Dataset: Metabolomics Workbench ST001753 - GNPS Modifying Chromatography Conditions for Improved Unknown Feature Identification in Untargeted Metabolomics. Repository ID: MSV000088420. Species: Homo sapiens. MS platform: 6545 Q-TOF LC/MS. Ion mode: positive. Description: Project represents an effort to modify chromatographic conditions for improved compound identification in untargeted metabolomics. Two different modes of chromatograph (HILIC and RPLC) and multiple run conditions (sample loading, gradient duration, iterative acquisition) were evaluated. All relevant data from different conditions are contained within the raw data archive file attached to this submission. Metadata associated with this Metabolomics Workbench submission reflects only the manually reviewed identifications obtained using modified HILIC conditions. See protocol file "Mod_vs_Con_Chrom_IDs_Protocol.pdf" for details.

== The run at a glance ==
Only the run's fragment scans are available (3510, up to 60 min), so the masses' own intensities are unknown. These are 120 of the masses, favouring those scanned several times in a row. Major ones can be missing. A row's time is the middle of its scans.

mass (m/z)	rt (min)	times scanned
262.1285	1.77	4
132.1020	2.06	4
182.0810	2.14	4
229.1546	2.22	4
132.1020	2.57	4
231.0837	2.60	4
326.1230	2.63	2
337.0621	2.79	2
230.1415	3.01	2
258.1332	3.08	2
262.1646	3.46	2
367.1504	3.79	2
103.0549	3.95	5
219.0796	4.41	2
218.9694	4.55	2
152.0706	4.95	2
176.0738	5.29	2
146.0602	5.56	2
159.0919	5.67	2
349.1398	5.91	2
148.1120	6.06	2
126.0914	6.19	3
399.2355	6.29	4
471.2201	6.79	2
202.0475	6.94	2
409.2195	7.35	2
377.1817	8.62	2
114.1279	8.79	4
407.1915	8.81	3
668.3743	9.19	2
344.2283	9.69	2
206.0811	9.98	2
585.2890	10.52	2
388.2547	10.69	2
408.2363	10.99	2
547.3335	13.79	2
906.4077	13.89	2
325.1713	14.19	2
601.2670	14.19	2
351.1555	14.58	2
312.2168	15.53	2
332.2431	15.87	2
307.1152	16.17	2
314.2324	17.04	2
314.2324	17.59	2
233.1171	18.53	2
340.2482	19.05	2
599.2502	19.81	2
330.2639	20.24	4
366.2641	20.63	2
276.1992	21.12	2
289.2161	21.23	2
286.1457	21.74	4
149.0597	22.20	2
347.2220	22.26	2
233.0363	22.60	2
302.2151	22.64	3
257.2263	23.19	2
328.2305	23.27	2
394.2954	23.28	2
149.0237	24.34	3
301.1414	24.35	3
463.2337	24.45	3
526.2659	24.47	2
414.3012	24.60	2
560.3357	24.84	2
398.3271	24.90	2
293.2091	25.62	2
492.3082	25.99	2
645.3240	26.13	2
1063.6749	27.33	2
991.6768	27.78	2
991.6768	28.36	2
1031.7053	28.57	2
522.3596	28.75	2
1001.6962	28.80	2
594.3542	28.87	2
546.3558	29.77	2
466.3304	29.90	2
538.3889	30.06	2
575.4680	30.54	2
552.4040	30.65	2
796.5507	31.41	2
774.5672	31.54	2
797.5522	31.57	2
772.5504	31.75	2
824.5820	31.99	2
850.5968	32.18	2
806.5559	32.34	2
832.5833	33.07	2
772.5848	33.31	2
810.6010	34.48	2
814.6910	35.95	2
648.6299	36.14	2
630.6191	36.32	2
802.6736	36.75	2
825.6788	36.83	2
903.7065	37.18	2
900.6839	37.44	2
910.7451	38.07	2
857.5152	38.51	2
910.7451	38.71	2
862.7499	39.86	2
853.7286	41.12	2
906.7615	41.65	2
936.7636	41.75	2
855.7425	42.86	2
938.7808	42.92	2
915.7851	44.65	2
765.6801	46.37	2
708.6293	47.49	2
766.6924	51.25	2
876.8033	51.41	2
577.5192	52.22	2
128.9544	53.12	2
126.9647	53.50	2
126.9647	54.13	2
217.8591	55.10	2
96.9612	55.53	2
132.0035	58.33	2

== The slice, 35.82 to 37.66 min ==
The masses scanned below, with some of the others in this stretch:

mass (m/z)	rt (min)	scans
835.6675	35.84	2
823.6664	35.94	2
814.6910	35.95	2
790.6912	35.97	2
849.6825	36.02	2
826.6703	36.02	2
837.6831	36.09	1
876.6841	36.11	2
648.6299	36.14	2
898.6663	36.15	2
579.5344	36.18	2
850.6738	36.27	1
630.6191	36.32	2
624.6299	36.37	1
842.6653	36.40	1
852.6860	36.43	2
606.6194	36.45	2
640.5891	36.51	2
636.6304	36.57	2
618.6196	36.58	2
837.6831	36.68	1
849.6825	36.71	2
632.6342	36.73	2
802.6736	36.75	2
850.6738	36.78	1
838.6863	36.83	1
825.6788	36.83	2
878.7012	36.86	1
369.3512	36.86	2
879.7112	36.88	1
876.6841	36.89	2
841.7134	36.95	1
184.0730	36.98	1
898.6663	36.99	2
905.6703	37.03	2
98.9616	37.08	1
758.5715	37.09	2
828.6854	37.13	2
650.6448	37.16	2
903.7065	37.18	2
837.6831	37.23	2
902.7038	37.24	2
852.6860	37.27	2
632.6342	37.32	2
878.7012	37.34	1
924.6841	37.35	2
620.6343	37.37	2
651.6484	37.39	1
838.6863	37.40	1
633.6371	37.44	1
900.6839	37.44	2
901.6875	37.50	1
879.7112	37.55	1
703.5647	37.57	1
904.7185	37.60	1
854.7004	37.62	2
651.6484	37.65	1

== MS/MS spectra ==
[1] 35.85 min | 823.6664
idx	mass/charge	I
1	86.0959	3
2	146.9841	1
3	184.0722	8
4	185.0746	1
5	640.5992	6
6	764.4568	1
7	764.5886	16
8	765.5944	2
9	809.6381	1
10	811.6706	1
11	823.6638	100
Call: C46H93N2NaO6P+; most likely C46H93N2O6P as [M+Na]+. No structure assigned.
Fragment ions: 86.0959 C5H12N+ | 146.9841 C4H4O4P+ | 764.5886 C43H84NNaO6P+ (C3H9N lost) | 823.6638 C46H93N2NaO6P+ (precursor)

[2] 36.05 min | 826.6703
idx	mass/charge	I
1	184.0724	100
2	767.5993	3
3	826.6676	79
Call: C48H93NO7P+; most likely C48H92NO7P as [M+H]+. No structure assigned. Likely class: Glycerophospholipids.
Fragment ions: 184.0724 C5H15NO4P+ | 826.6676 C48H93NO7P+ (precursor)

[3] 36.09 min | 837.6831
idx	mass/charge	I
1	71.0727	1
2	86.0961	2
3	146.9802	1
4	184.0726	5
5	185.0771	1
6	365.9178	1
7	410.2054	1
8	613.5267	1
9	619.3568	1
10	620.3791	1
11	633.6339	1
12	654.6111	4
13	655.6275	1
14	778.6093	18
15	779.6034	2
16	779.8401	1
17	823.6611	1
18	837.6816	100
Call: C47H95N2NaO6P+; most likely C47H95N2O6P as [M+Na]+. No structure assigned.
Fragment ions: 86.0961 C5H12N+ | 778.6093 C44H86NNaO6P+ (C3H9N lost) | 779.6034 C43H85N2NaO6P+ (C4H10 lost) | 837.6816 C47H95N2NaO6P+ (precursor)

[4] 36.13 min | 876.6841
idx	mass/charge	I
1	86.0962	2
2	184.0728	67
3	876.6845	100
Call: C52H95NO7P+; most likely C52H94NO7P as [M+H]+. No structure assigned.
Fragment ions: 184.0728 C5H15NO4P+ | 876.6845 C52H95NO7P+ (precursor)

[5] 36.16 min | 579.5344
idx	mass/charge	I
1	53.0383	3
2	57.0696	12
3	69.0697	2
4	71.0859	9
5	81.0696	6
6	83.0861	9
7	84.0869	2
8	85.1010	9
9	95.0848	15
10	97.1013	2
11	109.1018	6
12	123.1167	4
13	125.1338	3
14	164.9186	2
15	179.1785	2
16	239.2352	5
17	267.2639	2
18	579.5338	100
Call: C37H71O4+; most likely C37H72O5 as [M+H-H2O]+. No structure assigned.
Fragment ions: 53.0383 C4H5+ | 57.0696 C4H9+ | 69.0697 C5H9+ | 71.0859 C5H11+ | 81.0696 C6H9+ | 83.0861 C6H11+ | 85.1010 C6H13+ | 95.0848 C7H11+ | 97.1013 C7H13+ | 109.1018 C8H13+ | 123.1167 C9H15+ | 179.1785 C13H23+ | 239.2352 C16H31O+ | 579.5338 C37H71O4+ (precursor)

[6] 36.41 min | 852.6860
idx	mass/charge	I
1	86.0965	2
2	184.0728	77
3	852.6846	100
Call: C50H95NO7P+; most likely C50H94NO7P as [M+H]+. No structure assigned.
Fragment ions: 184.0728 C5H15NO4P+ | 852.6846 C50H95NO7P+ (precursor)

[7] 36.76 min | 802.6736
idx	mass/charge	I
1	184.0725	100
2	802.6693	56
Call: Probably PC O-38:1, C46H92NO7P, as [M+H]+.
Fragment ions: 184.0725 C5H15NO4P+ | 802.6693 C46H93NO7P+ (precursor)

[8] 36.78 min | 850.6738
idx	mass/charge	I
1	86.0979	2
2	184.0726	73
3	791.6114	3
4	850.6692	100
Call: C50H93NO7P+; most likely C50H92NO7P as [M+H]+. No structure assigned.
Fragment ions: 184.0726 C5H15NO4P+ | 850.6692 C50H93NO7P+ (precursor)

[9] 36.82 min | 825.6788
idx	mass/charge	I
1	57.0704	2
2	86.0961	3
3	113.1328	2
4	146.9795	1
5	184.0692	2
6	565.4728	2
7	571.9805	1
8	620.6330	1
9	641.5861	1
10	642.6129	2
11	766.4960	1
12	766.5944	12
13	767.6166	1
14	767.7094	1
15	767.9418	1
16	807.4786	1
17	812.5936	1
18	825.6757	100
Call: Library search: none. No confident formula. Fragments with one fitting formula: 113.1328 C8H17+, 86.0961 C5H12N+, 57.0704 C4H9+. Often a marker: 86.0961 (leucine or isoleucine immonium); isomers are possible.

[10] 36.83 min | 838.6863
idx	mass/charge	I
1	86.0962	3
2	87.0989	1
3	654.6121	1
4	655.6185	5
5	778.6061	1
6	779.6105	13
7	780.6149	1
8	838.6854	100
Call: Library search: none. No confident formula. Mass differences fit C3H9N to 779.6105. Fragments with one fitting formula: 86.0962 C5H12N+. Often a marker: 86.0962 (leucine or isoleucine immonium); isomers are possible.

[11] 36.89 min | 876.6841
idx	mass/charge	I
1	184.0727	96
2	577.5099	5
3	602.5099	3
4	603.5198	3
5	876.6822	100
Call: Level 3: PC O-44:6 | C52H94NO7P | [M+H]+. Only the total of carbons and double bonds is known.
Fragment ions: 184.0727 C5H15NO4P+ | 876.6822 C52H95NO7P+ (precursor)

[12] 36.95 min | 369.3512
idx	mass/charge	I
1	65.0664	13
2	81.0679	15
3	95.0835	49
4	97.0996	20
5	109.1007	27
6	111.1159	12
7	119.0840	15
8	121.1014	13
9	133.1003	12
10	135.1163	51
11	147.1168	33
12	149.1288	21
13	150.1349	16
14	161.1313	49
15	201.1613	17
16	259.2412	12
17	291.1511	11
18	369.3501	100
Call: Ion formula C27H45+; adduct and structure open.

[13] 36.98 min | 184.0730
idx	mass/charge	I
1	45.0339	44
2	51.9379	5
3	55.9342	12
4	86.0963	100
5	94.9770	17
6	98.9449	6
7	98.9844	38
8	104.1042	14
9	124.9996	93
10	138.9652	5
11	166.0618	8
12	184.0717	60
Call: Best ion formula, uncertain: C5H15NO4P+. Possibly formed in the source.
Fragment ions: 45.0339 C2H5O+ | 86.0963 C5H12N+ (H3PO4 lost) | 98.9844 H4O4P+ (C5H11N lost) | 124.9996 C2H6O4P+ (C3H9N lost) | 166.0618 C5H13NO3P+ (H2O lost) | 184.0717 C5H15NO4P+ (precursor)

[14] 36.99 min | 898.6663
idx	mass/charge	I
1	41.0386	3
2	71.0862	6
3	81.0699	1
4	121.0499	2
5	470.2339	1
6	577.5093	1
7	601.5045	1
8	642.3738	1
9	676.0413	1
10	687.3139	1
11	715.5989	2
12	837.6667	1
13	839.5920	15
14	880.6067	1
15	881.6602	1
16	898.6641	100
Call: C52H94NNaO7P+; most likely C52H94NO7P as [M+Na]+. No structure assigned. Likely class: Glycerophospholipids. A better scan would help confirm this.
Fragment ions: 41.0386 C3H5+ | 71.0862 C5H11+ | 81.0699 C6H9+ | 121.0499 C4H9O4+ | 839.5920 C49H85NaO7P+ (C3H9N lost) | 898.6641 C52H94NNaO7P+ (precursor)

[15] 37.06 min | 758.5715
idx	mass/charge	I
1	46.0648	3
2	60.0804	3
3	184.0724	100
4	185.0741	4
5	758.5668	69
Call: Level 3: PC 34:2 | C42H80NO8P | [M+H]+. Sum composition; the individual chains are not resolved.
Fragment ions: 184.0724 C5H15NO4P+ | 758.5668 C42H81NO8P+ (precursor)

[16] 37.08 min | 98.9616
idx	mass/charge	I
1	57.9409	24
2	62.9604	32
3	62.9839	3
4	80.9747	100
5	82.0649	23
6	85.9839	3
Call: Likely inorganic or metal-containing ion.

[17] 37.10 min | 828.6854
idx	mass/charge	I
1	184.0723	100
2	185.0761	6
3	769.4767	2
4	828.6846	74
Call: Level 3: PC O-40:2 | C48H94NO7P | [M+H]+. Sum composition; the individual chains are not resolved.
Fragment ions: 184.0723 C5H15NO4P+ | 828.6846 C48H95NO7P+ (precursor)

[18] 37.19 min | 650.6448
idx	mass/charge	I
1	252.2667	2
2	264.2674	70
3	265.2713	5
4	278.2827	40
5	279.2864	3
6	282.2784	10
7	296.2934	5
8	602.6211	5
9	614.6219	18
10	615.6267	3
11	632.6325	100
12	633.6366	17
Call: [M+H]+ of Cer 42:1;O2, C42H83NO3 (rule-based lipid annotation).
Fragment ions: 264.2674 C18H34N+ | 278.2827 C19H36N+ | 282.2784 C18H36NO+ | 296.2934 C19H38NO+ | 602.6211 C41H80NO+ (CH4O2 lost) | 614.6219 C42H80NO+ (2 H2O lost) | 632.6325 C42H82NO2+ (H2O lost)

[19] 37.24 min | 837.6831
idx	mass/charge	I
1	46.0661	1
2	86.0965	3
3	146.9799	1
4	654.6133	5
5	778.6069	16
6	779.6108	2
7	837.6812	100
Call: C47H95N2NaO6P+; most likely C47H95N2O6P as [M+Na]+. No structure assigned.
Fragment ions: 86.0965 C5H12N+ | 778.6069 C44H86NNaO6P+ (C3H9N lost) | 837.6812 C47H95N2NaO6P+ (precursor)

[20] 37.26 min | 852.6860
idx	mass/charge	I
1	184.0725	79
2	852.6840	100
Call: C50H95NO7P+; most likely C50H94NO7P as [M+H]+. No structure assigned.
Fragment ions: 184.0725 C5H15NO4P+ | 852.6840 C50H95NO7P+ (precursor)

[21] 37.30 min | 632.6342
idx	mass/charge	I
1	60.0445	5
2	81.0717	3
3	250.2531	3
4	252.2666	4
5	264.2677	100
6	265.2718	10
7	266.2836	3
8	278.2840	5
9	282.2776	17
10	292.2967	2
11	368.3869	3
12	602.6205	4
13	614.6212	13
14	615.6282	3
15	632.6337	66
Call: The fragments point to ceramide: Cer 18:1;O2/24:0, C42H83NO3, [M+H-H2O]+.
Fragment ions: 60.0445 C2H6NO+ | 252.2666 C17H34N+ | 264.2677 C18H34N+ | 278.2840 C19H36N+ | 282.2776 C18H36NO+ | 614.6212 C42H80NO+ (H2O lost) | 632.6337 C42H82NO2+ (precursor)

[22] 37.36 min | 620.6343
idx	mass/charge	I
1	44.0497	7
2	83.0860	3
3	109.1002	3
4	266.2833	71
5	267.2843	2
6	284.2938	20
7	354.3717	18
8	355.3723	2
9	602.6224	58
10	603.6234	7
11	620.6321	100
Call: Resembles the [M+H]+ spectrum of Cer 40:1;O2 (m/z 622.6133); the precursor differs by +CH2 -O. 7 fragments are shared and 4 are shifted. That gives C41H81NO2 ([M+H]+). Treat the relationship as a lead only.
Fragment ions: 109.1002 C8H13+ | 266.2833 C18H36N+ | 284.2938 C18H38NO+ | 354.3717 C23H48NO+ | 602.6224 C41H80NO+ (H2O lost) | 620.6321 C41H82NO2+ (precursor)

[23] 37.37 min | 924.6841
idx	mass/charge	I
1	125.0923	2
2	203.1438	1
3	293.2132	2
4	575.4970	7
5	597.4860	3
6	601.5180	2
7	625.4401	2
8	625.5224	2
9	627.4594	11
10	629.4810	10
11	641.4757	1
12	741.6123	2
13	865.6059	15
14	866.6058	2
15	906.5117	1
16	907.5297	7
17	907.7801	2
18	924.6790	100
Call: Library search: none. No confident formula. Mass differences fit C3H9N to 865.6059.

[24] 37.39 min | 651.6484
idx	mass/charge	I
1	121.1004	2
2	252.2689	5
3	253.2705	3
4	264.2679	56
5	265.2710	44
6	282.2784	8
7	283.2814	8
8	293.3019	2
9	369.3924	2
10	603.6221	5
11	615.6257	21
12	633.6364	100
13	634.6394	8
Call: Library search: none. No confident formula. Mass differences fit H2O to 633.6364, 2 H2O to 615.6257.

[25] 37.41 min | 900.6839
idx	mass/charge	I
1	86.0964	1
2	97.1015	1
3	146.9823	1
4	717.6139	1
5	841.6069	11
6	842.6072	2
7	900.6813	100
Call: Probably PC O-44:5, C52H96NO7P, as [M+Na]+. This ion alone may not settle the call.
Fragment ions: 86.0964 C5H12N+ | 97.1015 C7H13+ | 146.9823 C2H5NaO4P+ | 841.6069 C49H87NaO7P+ (C3H9N lost) | 900.6813 C52H96NNaO7P+ (precursor)

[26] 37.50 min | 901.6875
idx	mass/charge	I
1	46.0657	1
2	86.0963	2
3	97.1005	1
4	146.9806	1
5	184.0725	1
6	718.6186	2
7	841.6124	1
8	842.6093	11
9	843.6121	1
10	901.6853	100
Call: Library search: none. No confident formula. Mass differences fit C3H9N to 842.6093. Fragments with one fitting formula: 97.1005 C7H13+, 86.0963 C5H12N+, 46.0657 C2H8N+.

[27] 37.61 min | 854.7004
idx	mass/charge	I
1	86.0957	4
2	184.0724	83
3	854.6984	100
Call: ether phosphatidylcholine; PC O-42:3; C50H96NO7P; [M+H]+.
Fragment ions: 86.0957 C5H12N+ | 184.0724 C5H15NO4P+ | 854.6984 C50H97NO7P+ (precursor)

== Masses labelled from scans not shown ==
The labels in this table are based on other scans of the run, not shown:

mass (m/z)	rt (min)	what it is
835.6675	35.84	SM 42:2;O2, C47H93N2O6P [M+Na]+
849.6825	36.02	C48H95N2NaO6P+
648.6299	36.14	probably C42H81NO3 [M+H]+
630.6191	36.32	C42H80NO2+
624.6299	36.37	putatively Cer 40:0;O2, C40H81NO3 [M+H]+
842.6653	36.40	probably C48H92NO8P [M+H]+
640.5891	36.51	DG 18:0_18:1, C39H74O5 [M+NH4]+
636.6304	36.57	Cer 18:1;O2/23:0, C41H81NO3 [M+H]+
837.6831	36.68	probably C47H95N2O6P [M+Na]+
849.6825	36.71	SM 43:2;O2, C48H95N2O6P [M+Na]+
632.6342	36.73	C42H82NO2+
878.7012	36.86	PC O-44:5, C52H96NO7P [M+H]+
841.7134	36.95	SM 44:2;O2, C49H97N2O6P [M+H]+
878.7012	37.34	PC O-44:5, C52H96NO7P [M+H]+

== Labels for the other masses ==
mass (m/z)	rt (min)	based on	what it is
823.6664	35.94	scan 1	probably C46H93N2O6P [M+Na]+
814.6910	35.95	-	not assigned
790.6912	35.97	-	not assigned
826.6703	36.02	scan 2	probably C48H92NO7P [M+H]+
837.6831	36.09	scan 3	probably C47H95N2O6P [M+Na]+
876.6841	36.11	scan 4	probably C52H94NO7P [M+H]+
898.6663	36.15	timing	probably [M+Na]+ of the molecule that gives 876.6841 (C52H94NO7P)
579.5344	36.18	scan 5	probably C37H72O5 [M+H-H2O]+
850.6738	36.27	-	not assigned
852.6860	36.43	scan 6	probably C50H94NO7P [M+H]+
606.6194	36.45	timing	probably [M+H-H2O]+ of the molecule that gives 624.6299 (putatively Cer 40:0;O2)
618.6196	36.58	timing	probably [M+H-H2O]+ of the molecule that gives 636.6304 (Cer 18:1;O2/23:0)
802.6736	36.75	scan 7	likely PC O-38:1, C46H92NO7P [M+H]+
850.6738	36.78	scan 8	probably C50H92NO7P [M+H]+
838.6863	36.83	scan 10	not assigned
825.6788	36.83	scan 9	not assigned
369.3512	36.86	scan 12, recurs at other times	probably C27H45+ (perhaps background, or a peak's tail)
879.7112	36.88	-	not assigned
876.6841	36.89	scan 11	PC O-44:6, C52H94NO7P [M+H]+
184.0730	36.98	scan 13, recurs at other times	tentatively C5H15NO4P+ (perhaps background, or a peak's tail)
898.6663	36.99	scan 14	probably C52H94NO7P [M+Na]+
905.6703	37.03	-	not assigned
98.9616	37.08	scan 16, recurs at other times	probably an inorganic or metal-containing ion (perhaps background, or a peak's tail)
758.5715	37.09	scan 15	PC 34:2, C42H80NO8P [M+H]+
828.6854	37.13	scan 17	PC O-40:2, C48H94NO7P [M+H]+
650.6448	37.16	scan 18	Cer 42:1;O2, C42H83NO3 [M+H]+
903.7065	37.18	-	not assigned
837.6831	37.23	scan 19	probably C47H95N2O6P [M+Na]+
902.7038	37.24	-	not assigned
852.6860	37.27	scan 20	probably C50H94NO7P [M+H]+
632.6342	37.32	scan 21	Cer 18:1;O2/24:0, C42H83NO3 [M+H-H2O]+
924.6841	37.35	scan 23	not assigned
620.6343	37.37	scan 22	probably C41H81NO2 [M+H]+
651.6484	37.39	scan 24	not assigned
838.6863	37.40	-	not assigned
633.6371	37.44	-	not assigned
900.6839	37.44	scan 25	likely PC O-44:5, C52H96NO7P [M+Na]+
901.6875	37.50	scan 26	not assigned
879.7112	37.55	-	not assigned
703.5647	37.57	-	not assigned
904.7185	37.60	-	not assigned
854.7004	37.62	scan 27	PC O-42:3, C50H96NO7P [M+H]+
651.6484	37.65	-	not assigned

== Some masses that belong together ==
- At 36.11 min, 2 masses probably come from one molecule, C52H94NO7P: 876.6841 [M+H]+ and 898.6663 [M+Na]+.
- At 36.37 min, 2 masses probably come from one molecule, putatively Cer 40:0;O2 (C40H81NO3): 624.6299 [M+H]+ and 606.6194 [M+H-H2O]+.
- At 36.57 min, 2 masses probably come from one molecule, Cer 18:1;O2/23:0 (C41H81NO3): 636.6304 [M+H]+ and 618.6196 [M+H-H2O]+.